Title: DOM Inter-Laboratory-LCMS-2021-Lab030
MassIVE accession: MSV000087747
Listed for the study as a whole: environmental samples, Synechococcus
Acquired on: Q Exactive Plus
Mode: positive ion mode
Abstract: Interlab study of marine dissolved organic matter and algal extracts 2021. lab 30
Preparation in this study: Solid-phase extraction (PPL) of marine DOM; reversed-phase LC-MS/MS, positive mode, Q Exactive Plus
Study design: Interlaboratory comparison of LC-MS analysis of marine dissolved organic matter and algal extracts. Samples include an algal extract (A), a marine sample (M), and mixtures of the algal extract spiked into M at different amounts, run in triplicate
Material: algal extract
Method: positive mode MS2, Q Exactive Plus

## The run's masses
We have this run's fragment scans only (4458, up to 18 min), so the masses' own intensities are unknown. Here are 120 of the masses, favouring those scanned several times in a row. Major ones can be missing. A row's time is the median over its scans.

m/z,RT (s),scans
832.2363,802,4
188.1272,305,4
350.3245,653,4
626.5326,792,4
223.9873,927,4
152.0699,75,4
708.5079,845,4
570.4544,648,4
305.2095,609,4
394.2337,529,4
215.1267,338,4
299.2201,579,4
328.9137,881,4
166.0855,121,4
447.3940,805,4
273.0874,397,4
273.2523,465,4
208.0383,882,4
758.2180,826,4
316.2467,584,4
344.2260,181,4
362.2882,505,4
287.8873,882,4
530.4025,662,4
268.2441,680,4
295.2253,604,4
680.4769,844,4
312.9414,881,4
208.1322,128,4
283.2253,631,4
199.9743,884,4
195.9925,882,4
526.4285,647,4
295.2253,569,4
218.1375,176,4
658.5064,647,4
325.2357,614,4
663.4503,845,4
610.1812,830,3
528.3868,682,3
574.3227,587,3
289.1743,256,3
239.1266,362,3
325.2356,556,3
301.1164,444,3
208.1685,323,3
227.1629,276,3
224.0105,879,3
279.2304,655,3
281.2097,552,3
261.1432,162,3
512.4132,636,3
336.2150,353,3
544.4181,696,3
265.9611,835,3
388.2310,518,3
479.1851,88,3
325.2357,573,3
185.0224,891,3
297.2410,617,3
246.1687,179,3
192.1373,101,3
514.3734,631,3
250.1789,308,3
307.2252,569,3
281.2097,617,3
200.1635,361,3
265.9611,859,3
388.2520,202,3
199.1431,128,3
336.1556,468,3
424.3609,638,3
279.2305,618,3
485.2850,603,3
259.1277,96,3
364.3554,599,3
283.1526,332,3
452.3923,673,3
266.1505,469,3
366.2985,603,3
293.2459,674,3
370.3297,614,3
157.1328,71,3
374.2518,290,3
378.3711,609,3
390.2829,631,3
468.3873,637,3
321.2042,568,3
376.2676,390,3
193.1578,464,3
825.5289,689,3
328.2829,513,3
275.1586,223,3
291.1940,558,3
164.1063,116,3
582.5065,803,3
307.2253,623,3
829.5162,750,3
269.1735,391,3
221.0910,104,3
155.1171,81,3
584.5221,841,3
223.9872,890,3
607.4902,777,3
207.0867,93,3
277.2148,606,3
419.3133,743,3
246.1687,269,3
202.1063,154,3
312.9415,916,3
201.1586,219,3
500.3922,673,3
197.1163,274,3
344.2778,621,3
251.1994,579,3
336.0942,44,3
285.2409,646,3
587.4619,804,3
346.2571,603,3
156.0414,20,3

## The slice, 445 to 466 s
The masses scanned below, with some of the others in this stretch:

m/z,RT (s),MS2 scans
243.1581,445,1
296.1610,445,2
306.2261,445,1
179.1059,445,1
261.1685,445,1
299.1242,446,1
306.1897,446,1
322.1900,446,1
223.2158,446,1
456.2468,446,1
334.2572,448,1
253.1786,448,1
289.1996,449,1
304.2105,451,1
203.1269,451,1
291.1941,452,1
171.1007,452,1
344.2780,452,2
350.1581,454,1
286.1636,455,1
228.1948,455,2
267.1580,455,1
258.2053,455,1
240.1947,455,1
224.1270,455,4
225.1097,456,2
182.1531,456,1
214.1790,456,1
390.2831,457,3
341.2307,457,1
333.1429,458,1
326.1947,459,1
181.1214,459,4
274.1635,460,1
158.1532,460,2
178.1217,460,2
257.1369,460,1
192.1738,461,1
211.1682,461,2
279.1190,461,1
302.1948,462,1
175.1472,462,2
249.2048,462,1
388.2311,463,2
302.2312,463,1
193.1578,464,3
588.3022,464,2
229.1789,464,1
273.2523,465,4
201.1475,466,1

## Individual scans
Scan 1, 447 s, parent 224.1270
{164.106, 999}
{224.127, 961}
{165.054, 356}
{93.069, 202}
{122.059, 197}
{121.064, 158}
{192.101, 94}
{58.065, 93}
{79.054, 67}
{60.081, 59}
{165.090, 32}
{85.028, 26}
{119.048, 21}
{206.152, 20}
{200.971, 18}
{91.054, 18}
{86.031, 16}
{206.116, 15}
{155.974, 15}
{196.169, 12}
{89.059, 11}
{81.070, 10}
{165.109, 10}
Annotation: Composition C12H18NO3+; not identified further.
Peaks: m/z 224.127 precursor; m/z 192.101 C11H14NO2+ (loss of CH4O); m/z 165.054 C9H9O3+ (loss of C3H9N); m/z 164.106 C10H14NO+ (loss of C2H4O2); m/z 122.059 C7H8NO+ (loss of C5H10O2); m/z 121.064 C8H9O+ (loss of C4H9NO2); m/z 93.069 C7H9+ (loss of C5H9NO3); m/z 79.054 C6H7+ (loss of C6H11NO3); m/z 60.081 C3H10N+ (loss of C9H8O3); m/z 58.065 C3H8N+ (loss of C9H10O3)

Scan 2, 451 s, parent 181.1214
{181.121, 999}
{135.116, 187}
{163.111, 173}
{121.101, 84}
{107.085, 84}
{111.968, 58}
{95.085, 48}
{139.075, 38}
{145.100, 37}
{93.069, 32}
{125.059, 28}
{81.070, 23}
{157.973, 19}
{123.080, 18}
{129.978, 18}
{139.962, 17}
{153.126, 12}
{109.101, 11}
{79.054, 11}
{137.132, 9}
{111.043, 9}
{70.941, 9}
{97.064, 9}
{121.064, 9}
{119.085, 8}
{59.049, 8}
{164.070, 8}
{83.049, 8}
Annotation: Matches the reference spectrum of Dihydroactinidiolide. Formula C11H16O2, ion [M+H]+, structure CC1(C)CCCC2(C)OC(=O)C=C12. (Benzofurans).
Peaks: m/z 181.121 precursor; m/z 163.111 C11H15O+ (loss of H2O); m/z 153.126 C10H17O+ (loss of CO); m/z 145.100 C11H13+ (loss of 2 H2O); m/z 139.075 C8H11O2+ (loss of C3H6); m/z 137.132 C10H17+ (loss of CO2); m/z 135.116 C10H15+ (loss of CH2O2); m/z 125.059 C7H9O2+ (loss of C4H8); m/z 123.080 C8H11O+ (loss of C3H6O); m/z 121.101 C9H13+ (loss of C2H4O2); m/z 121.064 C8H9O+ (loss of C3H8O); m/z 119.085 C9H11+ (loss of C2H6O2); m/z 111.043 C6H7O2+ (loss of C5H10); m/z 109.101 C8H13+ (loss of C3H4O2); m/z 107.085 C8H11+ (loss of C3H6O2); m/z 97.064 C6H9O+ (loss of C5H8O); m/z 95.085 C7H11+ (loss of C4H6O2); m/z 93.069 C7H9+ (loss of C4H8O2); m/z 81.070 C6H9+ (loss of C5H8O2); m/z 79.054 C6H7+ (loss of C5H10O2); m/z 59.049 C3H7O+ (loss of C8H10O)

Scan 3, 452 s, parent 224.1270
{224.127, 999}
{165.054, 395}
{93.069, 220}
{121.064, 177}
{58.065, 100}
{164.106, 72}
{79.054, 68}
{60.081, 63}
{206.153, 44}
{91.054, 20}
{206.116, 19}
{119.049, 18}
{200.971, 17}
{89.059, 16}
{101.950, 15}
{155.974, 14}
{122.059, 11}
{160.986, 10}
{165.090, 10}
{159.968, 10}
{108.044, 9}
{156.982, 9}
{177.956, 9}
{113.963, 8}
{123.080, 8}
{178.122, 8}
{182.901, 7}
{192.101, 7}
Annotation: Composition C12H18NO3+; not identified further.
Peaks: m/z 224.127 precursor; m/z 206.116 C12H16NO2+ (loss of H2O); m/z 165.054 C9H9O3+ (loss of C3H9N); m/z 164.106 C10H14NO+ (loss of C2H4O2); m/z 121.064 C8H9O+ (loss of C4H9NO2); m/z 119.049 C8H7O+ (loss of C4H11NO2); m/z 93.069 C7H9+ (loss of C5H9NO3); m/z 91.054 C7H7+ (loss of C5H11NO3); m/z 79.054 C6H7+ (loss of C6H11NO3); m/z 60.081 C3H10N+ (loss of C9H8O3); m/z 58.065 C3H8N+ (loss of C9H10O3)

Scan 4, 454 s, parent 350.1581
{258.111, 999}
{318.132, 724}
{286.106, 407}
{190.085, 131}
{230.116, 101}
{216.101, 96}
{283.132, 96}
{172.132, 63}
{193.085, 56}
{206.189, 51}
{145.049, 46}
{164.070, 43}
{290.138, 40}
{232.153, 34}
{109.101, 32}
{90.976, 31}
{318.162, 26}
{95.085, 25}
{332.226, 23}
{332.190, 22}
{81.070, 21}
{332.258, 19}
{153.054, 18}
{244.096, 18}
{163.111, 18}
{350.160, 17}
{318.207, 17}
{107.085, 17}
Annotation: Likely formula C18H23NO6 ([M+H]+, ion C18H24NO6+).
Peaks: m/z 350.160 precursor; m/z 318.132 C17H20NO5+ (loss of CH4O); m/z 290.138 C16H20NO4+ (loss of C2H4O2); m/z 286.106 C16H16NO4+; m/z 258.111 C15H16NO3+ (loss of C3H8O3); m/z 230.116 C14H16NO2+ (loss of C4H8O4); m/z 216.101 C13H14NO2+ (loss of C5H10O4); m/z 193.085 C11H13O3+ (loss of C7H11NO3); m/z 190.085 C11H12NO2+ (loss of C7H12O4); m/z 172.132 C9H18NO2+ (loss of C9H6O4); m/z 164.070 C9H10NO2+ (loss of C9H14O4); m/z 145.049 C6H9O4+

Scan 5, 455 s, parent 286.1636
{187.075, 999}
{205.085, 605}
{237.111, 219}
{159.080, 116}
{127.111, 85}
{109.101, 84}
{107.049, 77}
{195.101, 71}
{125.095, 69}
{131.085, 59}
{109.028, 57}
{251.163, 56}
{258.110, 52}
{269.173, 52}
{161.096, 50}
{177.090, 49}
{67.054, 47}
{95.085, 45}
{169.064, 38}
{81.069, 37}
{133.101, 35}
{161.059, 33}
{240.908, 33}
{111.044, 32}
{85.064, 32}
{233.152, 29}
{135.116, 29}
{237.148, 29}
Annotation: Likely formula C14H20O5 ([M+NH4]+, ion C14H24NO5+).
Peaks: m/z 237.111 C13H17O4+; m/z 205.085 C12H13O3+; m/z 195.101 C11H15O3+ (loss of C3H9NO2); m/z 187.075 C12H11O2+; m/z 177.090 C11H13O2+; m/z 161.096 C11H13O+; m/z 159.080 C11H11O+; m/z 131.085 C10H11+; m/z 127.111 C8H15O+ (loss of C6H9NO4); m/z 125.095 C8H13O+ (loss of C6H11NO4); m/z 109.101 C8H13+ (loss of C6H11NO5); m/z 109.028 C6H5O2+ (loss of C8H19NO3); m/z 107.049 C7H7O+ (loss of C7H17NO4); m/z 95.085 C7H11+ (loss of C7H13NO5); m/z 67.054 C5H7+

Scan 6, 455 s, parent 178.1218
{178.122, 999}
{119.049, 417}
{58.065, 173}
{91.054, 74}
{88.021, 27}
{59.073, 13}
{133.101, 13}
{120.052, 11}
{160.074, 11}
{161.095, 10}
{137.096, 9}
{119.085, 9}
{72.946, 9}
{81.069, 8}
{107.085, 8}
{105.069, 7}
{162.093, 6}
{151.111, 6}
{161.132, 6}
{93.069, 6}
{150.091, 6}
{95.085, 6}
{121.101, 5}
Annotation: Composition C11H16NO+; not identified further.
Structure candidates for C11H16NO [M]+, most likely first: (3-formylphenyl)methyl-trimethylazanium, C[N+](C)(C)Cc1cccc(C=O)c1 0.18; (2-formylphenyl)methyl-trimethylazanium, C[N+](C)(C)Cc1ccccc1C=O 0.18; trimethyl(phenacyl)azanium, C[N+](C)(C)CC(=O)c1ccccc1 0.16; (4-formylphenyl)methyl-trimethylazanium, C[N+](C)(C)Cc1ccc(C=O)cc1 0.04; not listed 0.44
Peaks: m/z 178.122 precursor; m/z 119.049 C8H7O+ (loss of C3H9N); m/z 91.054 C7H7+ (loss of C4H9NO); m/z 58.065 C3H8N+ (loss of C8H8O)

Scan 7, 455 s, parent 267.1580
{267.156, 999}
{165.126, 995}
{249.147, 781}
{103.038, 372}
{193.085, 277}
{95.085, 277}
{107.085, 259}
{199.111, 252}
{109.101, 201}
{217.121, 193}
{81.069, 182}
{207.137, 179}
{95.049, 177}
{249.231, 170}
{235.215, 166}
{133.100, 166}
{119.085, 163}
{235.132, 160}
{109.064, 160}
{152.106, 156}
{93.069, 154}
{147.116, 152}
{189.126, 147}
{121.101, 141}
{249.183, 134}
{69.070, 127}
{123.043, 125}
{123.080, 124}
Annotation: Composition C15H23O4+; not identified further.
Peaks: m/z 267.156 precursor; m/z 249.147 C15H21O3+ (loss of H2O); m/z 235.132 C14H19O3+ (loss of CH4O); m/z 217.121 C14H17O2+; m/z 207.137 C13H19O2+ (loss of C2H4O2); m/z 199.111 C14H15O+; m/z 193.085 C11H13O3+ (loss of C4H10O); m/z 189.126 C13H17O+ (loss of C2H6O3); m/z 165.126 C11H17O+ (loss of C4H6O3); m/z 147.116 C11H15+ (loss of C4H8O4); m/z 133.100 C10H13+ (loss of C5H10O4); m/z 123.080 C8H11O+ (loss of C7H12O3); m/z 123.043 C7H7O2+ (loss of C8H16O2); m/z 121.101 C9H13+ (loss of C6H10O4); m/z 119.085 C9H11+ (loss of C6H12O4); m/z 109.101 C8H13+ (loss of C7H10O4); m/z 109.064 C7H9O+ (loss of C8H14O3); m/z 107.085 C8H11+ (loss of C7H12O4); m/z 103.038 C4H7O3+ (loss of C11H16O); m/z 95.085 C7H11+ (loss of C8H12O4); m/z 95.049 C6H7O+ (loss of C9H16O3); m/z 93.069 C7H9+ (loss of C8H14O4); m/z 81.069 C6H9+ (loss of C9H14O4); m/z 69.070 C5H9+ (loss of C10H14O4)

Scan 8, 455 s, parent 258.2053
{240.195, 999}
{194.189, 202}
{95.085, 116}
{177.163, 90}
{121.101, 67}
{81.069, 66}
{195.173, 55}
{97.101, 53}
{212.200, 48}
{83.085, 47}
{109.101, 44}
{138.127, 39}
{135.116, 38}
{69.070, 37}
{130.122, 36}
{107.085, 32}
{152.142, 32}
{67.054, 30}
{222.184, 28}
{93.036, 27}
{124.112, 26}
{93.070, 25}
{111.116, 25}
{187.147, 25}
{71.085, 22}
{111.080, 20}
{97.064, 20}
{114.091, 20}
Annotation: Likely formula C14H27NO3 ([M+H]+, ion C14H28NO3+). Likely class: Fatty Acyls.
Structure candidates for C14H27NO3 [M+H]+, most likely first: 14-amino-14-oxotetradecanoic acid, NC(=O)CCCCCCCCCCCCC(=O)O (in silico) 0.12; 14-amino-7-oxotetradecanoic acid, NCCCCCCCC(=O)CCCCCC(=O)O 0.06; not listed 0.82
Peaks: m/z 240.195 C14H26NO2+ (loss of H2O); m/z 212.200 C13H26NO+ (loss of CH2O2); m/z 195.173 C13H23O+ (loss of CH5NO2); m/z 194.189 C13H24N+ (loss of CH2O2 + H2O); m/z 177.163 C13H21+; m/z 121.101 C9H13+; m/z 109.101 C8H13+ (loss of C6H15NO3); m/z 97.101 C7H13+ (loss of C7H15NO3); m/z 95.085 C7H11+ (loss of C7H17NO3); m/z 83.085 C6H11+ (loss of C8H17NO3); m/z 81.069 C6H9+ (loss of C8H19NO3)

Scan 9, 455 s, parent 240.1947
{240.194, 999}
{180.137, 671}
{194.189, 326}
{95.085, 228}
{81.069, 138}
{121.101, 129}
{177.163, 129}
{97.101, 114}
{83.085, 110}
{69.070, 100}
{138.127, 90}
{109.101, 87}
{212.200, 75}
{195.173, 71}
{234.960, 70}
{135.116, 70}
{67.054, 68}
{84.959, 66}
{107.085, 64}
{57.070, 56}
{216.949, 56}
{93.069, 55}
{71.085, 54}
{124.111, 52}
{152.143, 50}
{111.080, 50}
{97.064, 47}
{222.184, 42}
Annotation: Comes out with scan 8, and the two masses fit one molecule, C14H27NO3, as [M+H]+ there and [M+H-H2O]+ here. So this ion is probably C14H26NO2+.
Peaks: m/z 240.194 precursor; m/z 222.184 C14H24NO+ (loss of H2O); m/z 212.200 C13H26NO+ (loss of CO); m/z 195.173 C13H23O+ (loss of CH3NO); m/z 194.189 C13H24N+ (loss of CH2O2); m/z 180.137 C11H18NO+ (loss of C3H8O); m/z 177.163 C13H21+ (loss of CH5NO2); m/z 152.143 C10H18N+ (loss of C4H8O2); m/z 138.127 C9H16N+ (loss of C5H10O2); m/z 135.116 C10H15+ (loss of C4H11NO2); m/z 124.111 C8H14N+ (loss of C6H12O2); m/z 121.101 C9H13+ (loss of C5H13NO2); m/z 111.080 C7H11O+ (loss of C7H15NO); m/z 109.101 C8H13+ (loss of C6H13NO2); m/z 107.085 C8H11+ (loss of C6H15NO2); m/z 97.101 C7H13+ (loss of C7H13NO2); m/z 97.064 C6H9O+ (loss of C8H17NO); m/z 95.085 C7H11+ (loss of C7H15NO2); m/z 93.069 C7H9+ (loss of C7H17NO2); m/z 83.085 C6H11+ (loss of C8H15NO2); m/z 81.069 C6H9+ (loss of C8H17NO2); m/z 71.085 C5H11+ (loss of C9H15NO2); m/z 69.070 C5H9+ (loss of C9H17NO2); m/z 67.054 C5H7+ (loss of C9H19NO2); m/z 57.070 C4H9+ (loss of C10H17NO2)

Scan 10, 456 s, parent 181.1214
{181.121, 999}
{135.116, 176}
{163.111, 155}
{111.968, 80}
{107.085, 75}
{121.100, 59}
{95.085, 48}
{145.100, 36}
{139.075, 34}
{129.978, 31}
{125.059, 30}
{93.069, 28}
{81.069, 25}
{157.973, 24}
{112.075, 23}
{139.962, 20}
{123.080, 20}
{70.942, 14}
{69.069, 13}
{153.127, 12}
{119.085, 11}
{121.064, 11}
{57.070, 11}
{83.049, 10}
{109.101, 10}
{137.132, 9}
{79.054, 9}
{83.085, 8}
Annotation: Composition C11H17O2+; not identified further.
Structure candidates for C11H16O2 [M+H]+, most likely first: Dihydroactinidiolide, CC1(C)CCCC2(C)OC(=O)C=C12 0.34; not listed 0.66
Peaks: m/z 181.121 precursor; m/z 163.111 C11H15O+ (loss of H2O); m/z 153.127 C10H17O+ (loss of CO); m/z 145.100 C11H13+ (loss of 2 H2O); m/z 139.075 C8H11O2+ (loss of C3H6); m/z 137.132 C10H17+ (loss of CO2); m/z 135.116 C10H15+ (loss of CH2O2); m/z 125.059 C7H9O2+ (loss of C4H8); m/z 123.080 C8H11O+ (loss of C3H6O); m/z 121.100 C9H13+ (loss of C2H4O2); m/z 121.064 C8H9O+ (loss of C3H8O); m/z 119.085 C9H11+ (loss of C2H6O2); m/z 109.101 C8H13+ (loss of C3H4O2); m/z 107.085 C8H11+ (loss of C3H6O2); m/z 95.085 C7H11+ (loss of C4H6O2); m/z 93.069 C7H9+ (loss of C4H8O2); m/z 83.085 C6H11+ (loss of C5H6O2); m/z 83.049 C5H7O+ (loss of C6H10O); m/z 81.069 C6H9+ (loss of C5H8O2); m/z 79.054 C6H7+ (loss of C5H10O2); m/z 69.069 C5H9+ (loss of C6H8O2); m/z 57.070 C4H9+ (loss of C7H8O2)

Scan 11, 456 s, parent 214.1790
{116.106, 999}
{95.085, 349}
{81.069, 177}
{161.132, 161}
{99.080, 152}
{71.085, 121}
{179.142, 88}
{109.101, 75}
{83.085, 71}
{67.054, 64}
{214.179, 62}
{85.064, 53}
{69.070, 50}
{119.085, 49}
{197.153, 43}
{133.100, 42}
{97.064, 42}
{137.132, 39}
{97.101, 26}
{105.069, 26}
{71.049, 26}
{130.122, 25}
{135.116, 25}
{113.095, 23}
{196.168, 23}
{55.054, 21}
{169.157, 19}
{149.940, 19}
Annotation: Composition C12H24NO2+; not identified further.
Peaks: m/z 214.179 precursor; m/z 197.153 C12H21O2+ (loss of NH3); m/z 179.142 C12H19O+ (loss of H2O + NH3); m/z 161.132 C12H17+ (loss of 2 H2O + NH3); m/z 133.100 C10H13+; m/z 119.085 C9H11+; m/z 116.106 C6H14NO+ (loss of C6H10O); m/z 109.101 C8H13+ (loss of C4H11NO2); m/z 99.080 C6H11O+ (loss of C6H13NO); m/z 97.064 C6H9O+ (loss of C6H15NO); m/z 95.085 C7H11+ (loss of C5H13NO2); m/z 85.064 C5H9O+ (loss of C7H15NO); m/z 83.085 C6H11+ (loss of C6H13NO2); m/z 81.069 C6H9+ (loss of C6H15NO2); m/z 71.085 C5H11+ (loss of C7H13NO2); m/z 69.070 C5H9+ (loss of C7H15NO2); m/z 67.054 C5H7+ (loss of C7H17NO2)

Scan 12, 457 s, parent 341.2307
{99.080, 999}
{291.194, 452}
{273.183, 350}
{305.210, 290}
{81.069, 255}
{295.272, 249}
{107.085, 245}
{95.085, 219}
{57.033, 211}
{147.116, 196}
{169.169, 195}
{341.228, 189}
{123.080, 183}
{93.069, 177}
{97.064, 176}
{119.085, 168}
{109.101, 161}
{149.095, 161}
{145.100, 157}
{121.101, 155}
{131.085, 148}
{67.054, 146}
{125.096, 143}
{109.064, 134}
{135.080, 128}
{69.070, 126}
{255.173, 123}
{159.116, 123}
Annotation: Composition C19H33O5+; not identified further.
Peaks: m/z 341.228 precursor; m/z 305.210 C19H29O3+ (loss of 2 H2O); m/z 291.194 C18H27O3+; m/z 273.183 C18H25O2+; m/z 255.173 C18H23O+; m/z 159.116 C12H15+; m/z 149.095 C10H13O+ (loss of C9H20O4); m/z 147.116 C11H15+ (loss of C8H18O5); m/z 145.100 C11H13+; m/z 135.080 C9H11O+; m/z 131.085 C10H11+; m/z 125.096 C8H13O+; m/z 123.080 C8H11O+; m/z 121.101 C9H13+; m/z 119.085 C9H11+; m/z 109.101 C8H13+; m/z 109.064 C7H9O+; m/z 107.085 C8H11+; m/z 99.080 C6H11O+; m/z 97.064 C6H9O+; m/z 95.085 C7H11+; m/z 93.069 C7H9+; m/z 81.069 C6H9+; m/z 69.070 C5H9+; m/z 67.054 C5H7+; m/z 57.033 C3H5O+

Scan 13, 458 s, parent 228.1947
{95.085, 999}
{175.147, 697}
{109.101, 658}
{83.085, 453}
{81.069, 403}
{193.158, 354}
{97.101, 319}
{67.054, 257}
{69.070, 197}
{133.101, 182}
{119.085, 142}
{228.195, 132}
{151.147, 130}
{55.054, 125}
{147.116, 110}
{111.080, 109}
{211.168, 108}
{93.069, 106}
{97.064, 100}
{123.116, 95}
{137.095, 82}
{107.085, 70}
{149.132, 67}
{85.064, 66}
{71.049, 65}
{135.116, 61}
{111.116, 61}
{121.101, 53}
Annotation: Composition C13H26NO2+; not identified further. Likely class: Fatty Acyls.
Peaks: m/z 228.195 precursor; m/z 211.168 C13H23O2+ (loss of NH3); m/z 193.158 C13H21O+ (loss of H2O + NH3); m/z 175.147 C13H19+ (loss of 2 H2O + NH3); m/z 151.147 C11H19+ (loss of C2H7NO2); m/z 149.132 C11H17+; m/z 147.116 C11H15+; m/z 135.116 C10H15+; m/z 133.101 C10H13+; m/z 123.116 C9H15+ (loss of C4H11NO2); m/z 121.101 C9H13+; m/z 119.085 C9H11+; m/z 111.116 C8H15+ (loss of C5H11NO2); m/z 111.080 C7H11O+ (loss of C6H15NO); m/z 109.101 C8H13+ (loss of C5H13NO2); m/z 107.085 C8H11+; m/z 97.101 C7H13+ (loss of C6H13NO2); m/z 97.064 C6H9O+ (loss of C7H17NO); m/z 95.085 C7H11+ (loss of C6H15NO2); m/z 93.069 C7H9+; m/z 85.064 C5H9O+ (loss of C8H17NO); m/z 83.085 C6H11+ (loss of C7H15NO2); m/z 81.069 C6H9+ (loss of C7H17NO2); m/z 71.049 C4H7O+ (loss of C9H19NO); m/z 69.070 C5H9+ (loss of C8H17NO2); m/z 67.054 C5H7+ (loss of C8H19NO2); m/z 55.054 C4H7+ (loss of C9H19NO2)

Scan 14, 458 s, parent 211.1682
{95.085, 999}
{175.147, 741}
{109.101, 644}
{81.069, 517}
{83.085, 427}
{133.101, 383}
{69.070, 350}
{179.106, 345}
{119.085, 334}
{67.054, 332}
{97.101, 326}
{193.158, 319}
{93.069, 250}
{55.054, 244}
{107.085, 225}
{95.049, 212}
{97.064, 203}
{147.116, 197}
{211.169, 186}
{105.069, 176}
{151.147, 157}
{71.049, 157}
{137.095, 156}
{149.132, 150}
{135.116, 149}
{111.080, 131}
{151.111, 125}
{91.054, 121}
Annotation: Composition C13H23O2+; not identified further.
Peaks: m/z 211.169 precursor; m/z 193.158 C13H21O+ (loss of H2O); m/z 175.147 C13H19+ (loss of 2 H2O); m/z 151.147 C11H19+ (loss of C2H4O2); m/z 151.111 C10H15O+ (loss of C3H8O); m/z 149.132 C11H17+ (loss of C2H6O2); m/z 147.116 C11H15+; m/z 137.095 C9H13O+ (loss of C4H10O); m/z 135.116 C10H15+ (loss of C3H8O2); m/z 133.101 C10H13+; m/z 111.080 C7H11O+ (loss of C6H12O); m/z 109.101 C8H13+ (loss of C5H10O2); m/z 107.085 C8H11+ (loss of C5H12O2); m/z 105.069 C8H9+; m/z 97.101 C7H13+ (loss of C6H10O2); m/z 97.064 C6H9O+ (loss of C7H14O); m/z 95.085 C7H11+ (loss of C6H12O2); m/z 95.049 C6H7O+ (loss of C7H16O); m/z 93.069 C7H9+ (loss of C6H14O2); m/z 91.054 C7H7+; m/z 83.085 C6H11+ (loss of C7H12O2); m/z 81.069 C6H9+ (loss of C7H14O2); m/z 71.049 C4H7O+ (loss of C9H16O); m/z 69.070 C5H9+ (loss of C8H14O2); m/z 67.054 C5H7+ (loss of C8H16O2); m/z 55.054 C4H7+ (loss of C9H16O2)

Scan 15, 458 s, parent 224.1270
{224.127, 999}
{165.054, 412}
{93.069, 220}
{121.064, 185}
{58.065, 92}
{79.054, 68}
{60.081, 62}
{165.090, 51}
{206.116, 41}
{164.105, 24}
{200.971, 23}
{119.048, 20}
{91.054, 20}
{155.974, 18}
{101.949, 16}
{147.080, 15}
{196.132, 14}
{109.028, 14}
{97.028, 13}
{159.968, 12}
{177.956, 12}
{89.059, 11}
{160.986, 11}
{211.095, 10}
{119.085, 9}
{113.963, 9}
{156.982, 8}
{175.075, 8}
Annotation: Composition C12H18NO3+; not identified further.
Peaks: m/z 224.127 precursor; m/z 206.116 C12H16NO2+ (loss of H2O); m/z 165.090 C10H13O2+ (loss of C2H5NO); m/z 165.054 C9H9O3+ (loss of C3H9N); m/z 164.105 C10H14NO+ (loss of C2H4O2); m/z 121.064 C8H9O+ (loss of C4H9NO2); m/z 119.048 C8H7O+ (loss of C4H11NO2); m/z 93.069 C7H9+ (loss of C5H9NO3); m/z 91.054 C7H7+ (loss of C5H11NO3); m/z 79.054 C6H7+ (loss of C6H11NO3); m/z 60.081 C3H10N+ (loss of C9H8O3); m/z 58.065 C3H8N+ (loss of C9H10O3)

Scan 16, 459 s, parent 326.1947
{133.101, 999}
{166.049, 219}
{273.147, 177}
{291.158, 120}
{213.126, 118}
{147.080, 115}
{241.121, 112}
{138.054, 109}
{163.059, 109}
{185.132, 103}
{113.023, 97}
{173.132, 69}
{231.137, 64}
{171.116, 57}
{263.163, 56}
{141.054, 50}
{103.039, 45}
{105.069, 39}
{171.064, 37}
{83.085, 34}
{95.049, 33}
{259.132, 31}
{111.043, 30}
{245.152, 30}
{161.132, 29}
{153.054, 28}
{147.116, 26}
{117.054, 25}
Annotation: Composition C17H28NO5+; not identified further.
Peaks: m/z 291.158 C17H23O4+ (loss of H2O + NH3); m/z 273.147 C17H21O3+ (loss of 2 H2O + NH3); m/z 263.163 C16H23O3+ (loss of CH5NO2); m/z 241.121 C16H17O2+; m/z 231.137 C15H19O2+; m/z 213.126 C15H17O+; m/z 185.132 C14H17+; m/z 173.132 C13H17+ (loss of C4H11NO5); m/z 171.116 C13H15+; m/z 166.049 C8H8NO3+ (loss of C9H20O2); m/z 163.059 C6H11O5+ (loss of C11H17N); m/z 147.080 C10H11O+ (loss of C7H17NO4); m/z 141.054 C7H9O3+ (loss of C10H19NO2); m/z 133.101 C10H13+ (loss of C7H15NO5); m/z 113.023 C5H5O3+; m/z 103.039 C4H7O3+

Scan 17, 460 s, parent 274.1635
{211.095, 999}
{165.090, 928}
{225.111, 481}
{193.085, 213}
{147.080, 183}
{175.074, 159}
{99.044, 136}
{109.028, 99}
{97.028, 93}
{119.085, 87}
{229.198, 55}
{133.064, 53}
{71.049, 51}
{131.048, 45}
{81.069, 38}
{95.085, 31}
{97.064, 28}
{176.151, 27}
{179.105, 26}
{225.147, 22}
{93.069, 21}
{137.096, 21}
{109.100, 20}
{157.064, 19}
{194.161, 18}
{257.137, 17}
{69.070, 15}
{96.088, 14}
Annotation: Composition C13H24NO5+; not identified further.
Peaks: m/z 225.111 C12H17O4+; m/z 211.095 C11H15O4+; m/z 193.085 C11H13O3+; m/z 175.074 C11H11O2+; m/z 165.090 C10H13O2+; m/z 147.080 C10H11O+; m/z 133.064 C9H9O+; m/z 131.048 C9H7O+; m/z 119.085 C9H11+; m/z 109.028 C6H5O2+; m/z 99.044 C5H7O2+ (loss of C8H17NO3); m/z 97.028 C5H5O2+ (loss of C8H19NO3); m/z 71.049 C4H7O+

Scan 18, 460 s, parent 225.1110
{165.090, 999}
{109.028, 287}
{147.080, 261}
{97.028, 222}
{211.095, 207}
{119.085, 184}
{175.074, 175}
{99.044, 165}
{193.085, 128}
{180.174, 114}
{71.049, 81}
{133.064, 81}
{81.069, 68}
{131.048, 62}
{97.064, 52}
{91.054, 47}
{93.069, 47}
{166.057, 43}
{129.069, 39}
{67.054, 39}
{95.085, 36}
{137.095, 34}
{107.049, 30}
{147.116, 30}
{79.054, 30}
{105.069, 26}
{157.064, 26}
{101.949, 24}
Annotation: Composition C12H17O4+; not identified further.
Peaks: m/z 211.095 C11H15O4+ (loss of CH2); m/z 193.085 C11H13O3+ (loss of CH4O); m/z 175.074 C11H11O2+; m/z 165.090 C10H13O2+ (loss of C2H4O2); m/z 147.080 C10H11O+ (loss of C2H6O3); m/z 133.064 C9H9O+ (loss of C3H8O3); m/z 131.048 C9H7O+; m/z 119.085 C9H11+ (loss of C3H6O4); m/z 109.028 C6H5O2+ (loss of C6H12O2); m/z 99.044 C5H7O2+ (loss of C7H10O2); m/z 97.064 C6H9O+ (loss of C6H8O3); m/z 97.028 C5H5O2+ (loss of C7H12O2); m/z 93.069 C7H9+ (loss of C5H8O4); m/z 91.054 C7H7+ (loss of C5H10O4); m/z 81.069 C6H9+ (loss of C6H8O4); m/z 71.049 C4H7O+ (loss of C8H10O3)

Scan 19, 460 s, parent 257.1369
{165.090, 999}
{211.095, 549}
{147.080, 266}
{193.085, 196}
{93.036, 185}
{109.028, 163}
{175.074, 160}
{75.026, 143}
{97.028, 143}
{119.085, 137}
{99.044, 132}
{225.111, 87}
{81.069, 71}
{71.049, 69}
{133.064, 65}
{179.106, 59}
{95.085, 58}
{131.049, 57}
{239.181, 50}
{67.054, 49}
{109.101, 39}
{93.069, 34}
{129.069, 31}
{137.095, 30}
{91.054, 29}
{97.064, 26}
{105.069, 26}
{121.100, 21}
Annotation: Likely formula C13H20O5 ([M+H]+, ion C13H21O5+).
Peaks: m/z 225.111 C12H17O4+ (loss of CH4O); m/z 211.095 C11H15O4+ (loss of C2H6O); m/z 193.085 C11H13O3+; m/z 179.106 C11H15O2+ (loss of C2H6O3); m/z 175.074 C11H11O2+; m/z 165.090 C10H13O2+ (loss of C3H8O3); m/z 147.080 C10H11O+; m/z 133.064 C9H9O+; m/z 131.049 C9H7O+; m/z 119.085 C9H11+ (loss of C4H10O5); m/z 109.028 C6H5O2+ (loss of C7H16O3); m/z 99.044 C5H7O2+ (loss of C8H14O3); m/z 97.028 C5H5O2+ (loss of C8H16O3); m/z 95.085 C7H11+ (loss of C6H10O5); m/z 81.069 C6H9+ (loss of C7H12O5); m/z 71.049 C4H7O+ (loss of C9H14O4); m/z 67.054 C5H7+ (loss of C8H14O5)

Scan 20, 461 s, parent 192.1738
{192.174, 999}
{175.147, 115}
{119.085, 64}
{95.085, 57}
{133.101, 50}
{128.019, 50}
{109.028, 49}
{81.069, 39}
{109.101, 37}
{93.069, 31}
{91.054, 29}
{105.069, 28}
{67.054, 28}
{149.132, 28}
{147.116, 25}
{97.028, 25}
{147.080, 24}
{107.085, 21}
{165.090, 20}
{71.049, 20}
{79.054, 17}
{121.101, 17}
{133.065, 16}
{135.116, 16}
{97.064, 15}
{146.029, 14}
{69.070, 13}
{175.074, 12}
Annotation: Composition C13H22N+; not identified further.
Peaks: m/z 192.174 precursor; m/z 175.147 C13H19+ (loss of NH3); m/z 149.132 C11H17+ (loss of C2H5N); m/z 147.116 C11H15+ (loss of C2H7N); m/z 135.116 C10H15+ (loss of C3H7N); m/z 133.101 C10H13+ (loss of C3H9N); m/z 121.101 C9H13+ (loss of C4H9N); m/z 119.085 C9H11+ (loss of C4H11N); m/z 109.101 C8H13+ (loss of C5H9N); m/z 107.085 C8H11+ (loss of C5H11N); m/z 105.069 C8H9+ (loss of C5H13N); m/z 95.085 C7H11+ (loss of C6H11N); m/z 93.069 C7H9+ (loss of C6H13N); m/z 91.054 C7H7+ (loss of C6H15N); m/z 81.069 C6H9+ (loss of C7H13N); m/z 79.054 C6H7+ (loss of C7H15N); m/z 69.070 C5H9+ (loss of C8H13N); m/z 67.054 C5H7+ (loss of C8H15N)

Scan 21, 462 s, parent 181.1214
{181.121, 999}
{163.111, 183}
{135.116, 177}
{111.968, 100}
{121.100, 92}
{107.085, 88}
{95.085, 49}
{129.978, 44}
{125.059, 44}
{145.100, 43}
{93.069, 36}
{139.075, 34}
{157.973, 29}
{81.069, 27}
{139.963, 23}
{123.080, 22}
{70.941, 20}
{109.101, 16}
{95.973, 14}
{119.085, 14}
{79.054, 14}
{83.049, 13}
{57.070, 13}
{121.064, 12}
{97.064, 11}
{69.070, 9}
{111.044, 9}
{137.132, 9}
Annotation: Composition C11H17O2+; not identified further.
Structure candidates for C11H16O2 [M+H]+, most likely first: Dihydroactinidiolide, CC1(C)CCCC2(C)OC(=O)C=C12 0.34; not listed 0.66
Peaks: m/z 181.121 precursor; m/z 163.111 C11H15O+ (loss of H2O); m/z 145.100 C11H13+ (loss of 2 H2O); m/z 139.075 C8H11O2+ (loss of C3H6); m/z 137.132 C10H17+ (loss of CO2); m/z 135.116 C10H15+ (loss of CH2O2); m/z 125.059 C7H9O2+ (loss of C4H8); m/z 123.080 C8H11O+ (loss of C3H6O); m/z 121.100 C9H13+ (loss of C2H4O2); m/z 121.064 C8H9O+ (loss of C3H8O); m/z 119.085 C9H11+ (loss of C2H6O2); m/z 111.044 C6H7O2+ (loss of C5H10); m/z 109.101 C8H13+ (loss of C3H4O2); m/z 107.085 C8H11+ (loss of C3H6O2); m/z 97.064 C6H9O+ (loss of C5H8O); m/z 95.085 C7H11+ (loss of C4H6O2); m/z 93.069 C7H9+ (loss of C4H8O2); m/z 83.049 C5H7O+ (loss of C6H10O); m/z 81.069 C6H9+ (loss of C5H8O2); m/z 79.054 C6H7+ (loss of C5H10O2); m/z 69.070 C5H9+ (loss of C6H8O2); m/z 57.070 C4H9+ (loss of C7H8O2)

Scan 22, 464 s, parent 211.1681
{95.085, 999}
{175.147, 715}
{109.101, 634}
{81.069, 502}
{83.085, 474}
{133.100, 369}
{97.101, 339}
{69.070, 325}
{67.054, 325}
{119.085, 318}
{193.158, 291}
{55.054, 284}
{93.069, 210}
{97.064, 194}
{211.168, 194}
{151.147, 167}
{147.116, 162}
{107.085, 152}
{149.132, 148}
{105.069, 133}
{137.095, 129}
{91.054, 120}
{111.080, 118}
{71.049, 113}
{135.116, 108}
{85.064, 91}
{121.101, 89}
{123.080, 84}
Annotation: Composition C13H23O2+; not identified further.
Peaks: m/z 211.168 precursor; m/z 193.158 C13H21O+ (loss of H2O); m/z 175.147 C13H19+ (loss of 2 H2O); m/z 151.147 C11H19+ (loss of C2H4O2); m/z 149.132 C11H17+ (loss of C2H6O2); m/z 147.116 C11H15+; m/z 137.095 C9H13O+ (loss of C4H10O); m/z 135.116 C10H15+ (loss of C3H8O2); m/z 133.100 C10H13+; m/z 123.080 C8H11O+ (loss of C5H12O); m/z 121.101 C9H13+ (loss of C4H10O2); m/z 111.080 C7H11O+ (loss of C6H12O); m/z 109.101 C8H13+ (loss of C5H10O2); m/z 107.085 C8H11+ (loss of C5H12O2); m/z 105.069 C8H9+; m/z 97.101 C7H13+ (loss of C6H10O2); m/z 97.064 C6H9O+ (loss of C7H14O); m/z 95.085 C7H11+ (loss of C6H12O2); m/z 93.069 C7H9+ (loss of C6H14O2); m/z 91.054 C7H7+; m/z 85.064 C5H9O+ (loss of C8H14O); m/z 83.085 C6H11+ (loss of C7H12O2); m/z 81.069 C6H9+ (loss of C7H14O2); m/z 71.049 C4H7O+ (loss of C9H16O); m/z 69.070 C5H9+ (loss of C8H14O2); m/z 67.054 C5H7+ (loss of C8H16O2); m/z 55.054 C4H7+ (loss of C9H16O2)

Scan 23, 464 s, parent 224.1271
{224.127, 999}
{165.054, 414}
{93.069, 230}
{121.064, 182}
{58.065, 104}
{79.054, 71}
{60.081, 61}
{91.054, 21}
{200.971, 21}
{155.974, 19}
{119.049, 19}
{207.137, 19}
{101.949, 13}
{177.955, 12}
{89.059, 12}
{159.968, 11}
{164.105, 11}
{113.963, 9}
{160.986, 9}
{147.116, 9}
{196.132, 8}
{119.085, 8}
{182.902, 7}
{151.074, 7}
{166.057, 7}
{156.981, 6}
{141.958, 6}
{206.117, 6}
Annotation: Composition C12H18NO3+; not identified further.
Peaks: m/z 224.127 precursor; m/z 165.054 C9H9O3+ (loss of C3H9N); m/z 121.064 C8H9O+ (loss of C4H9NO2); m/z 119.049 C8H7O+ (loss of C4H11NO2); m/z 93.069 C7H9+ (loss of C5H9NO3); m/z 91.054 C7H7+ (loss of C5H11NO3); m/z 79.054 C6H7+ (loss of C6H11NO3); m/z 60.081 C3H10N+ (loss of C9H8O3); m/z 58.065 C3H8N+ (loss of C9H10O3)

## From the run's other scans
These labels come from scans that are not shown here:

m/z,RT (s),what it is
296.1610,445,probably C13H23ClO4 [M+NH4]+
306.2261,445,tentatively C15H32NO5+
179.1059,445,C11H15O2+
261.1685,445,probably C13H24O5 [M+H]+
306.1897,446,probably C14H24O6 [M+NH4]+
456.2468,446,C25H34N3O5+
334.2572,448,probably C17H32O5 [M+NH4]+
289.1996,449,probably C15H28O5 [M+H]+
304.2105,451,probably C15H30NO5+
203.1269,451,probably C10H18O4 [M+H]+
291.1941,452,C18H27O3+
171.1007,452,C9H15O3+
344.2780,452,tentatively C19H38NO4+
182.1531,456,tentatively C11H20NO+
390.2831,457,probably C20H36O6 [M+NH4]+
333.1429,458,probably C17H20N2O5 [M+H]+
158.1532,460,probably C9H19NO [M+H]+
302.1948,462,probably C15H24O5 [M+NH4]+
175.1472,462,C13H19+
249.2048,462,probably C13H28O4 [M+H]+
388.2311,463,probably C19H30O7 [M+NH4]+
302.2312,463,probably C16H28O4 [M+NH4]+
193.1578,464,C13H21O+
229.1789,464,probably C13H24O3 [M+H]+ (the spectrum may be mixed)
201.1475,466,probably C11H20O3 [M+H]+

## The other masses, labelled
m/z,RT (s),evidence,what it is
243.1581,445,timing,probably [M+H-H2O]+ of the molecule that gives 261.1685 (C13H24O5)
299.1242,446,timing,probably [M+K]+ of the molecule that gives 261.1685 (C13H24O5)
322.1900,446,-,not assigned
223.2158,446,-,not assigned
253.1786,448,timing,probably [M+H-2H2O]+ of the molecule that gives 289.1996 (C15H28O5)
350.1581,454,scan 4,probably C18H23NO6 [M+H]+
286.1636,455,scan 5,probably C14H20O5 [M+NH4]+
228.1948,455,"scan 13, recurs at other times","C13H26NO2+ (perhaps background, or a peak's tail)"
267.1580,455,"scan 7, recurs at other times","C15H23O4+ (perhaps background, or a peak's tail)"
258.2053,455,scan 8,probably C14H27NO3 [M+H]+
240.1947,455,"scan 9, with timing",probably [M+H-H2O]+ of the molecule that gives 258.2053 (C14H27NO3)
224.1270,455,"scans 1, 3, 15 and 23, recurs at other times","C12H18NO3+ (perhaps background, or a peak's tail)"
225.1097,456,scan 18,C12H17O4+
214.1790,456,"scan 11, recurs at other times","C12H24NO2+ (perhaps background, or a peak's tail)"
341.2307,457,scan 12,C19H33O5+
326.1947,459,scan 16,C17H28NO5+
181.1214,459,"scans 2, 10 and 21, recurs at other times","putatively Dihydroactinidiolide, C11H16O2 [M+H]+ (perhaps background, or a peak's tail)"
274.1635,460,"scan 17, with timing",probably [M+NH4]+ of the molecule that gives 257.1369 (C13H20O5)
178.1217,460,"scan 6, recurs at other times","C11H16NO+ (perhaps background, or a peak's tail)"
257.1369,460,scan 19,probably C13H20O5 [M+H]+
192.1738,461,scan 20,C13H22N+
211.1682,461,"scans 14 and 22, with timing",probably [M+H-H2O]+ of the molecule that gives 229.1789 (C13H24O3)
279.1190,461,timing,probably [M+Na]+ of the molecule that gives 257.1369 (C13H20O5)
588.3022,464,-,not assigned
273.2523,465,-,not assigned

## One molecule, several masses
- At 445 s, 3 masses probably come from one molecule, C13H24O5: 261.1685 [M+H]+, 299.1242 [M+K]+ and 243.1581 [M+H-H2O]+.
- At 449 s, 2 masses probably come from one molecule, C15H28O5: 289.1996 [M+H]+ and 253.1786 [M+H-2H2O]+.
- At 455 s, 2 masses probably come from one molecule, C14H27NO3: 258.2053 [M+H]+ and 240.1947 [M+H-H2O]+.
- At 460 s, 3 masses probably come from one molecule, C13H20O5: 257.1369 [M+H]+, 279.1190 [M+Na]+ and 274.1635 [M+NH4]+.
- At 464 s, 2 masses probably come from one molecule, C13H24O3: 229.1789 [M+H]+ and 211.1682 [M+H-H2O]+.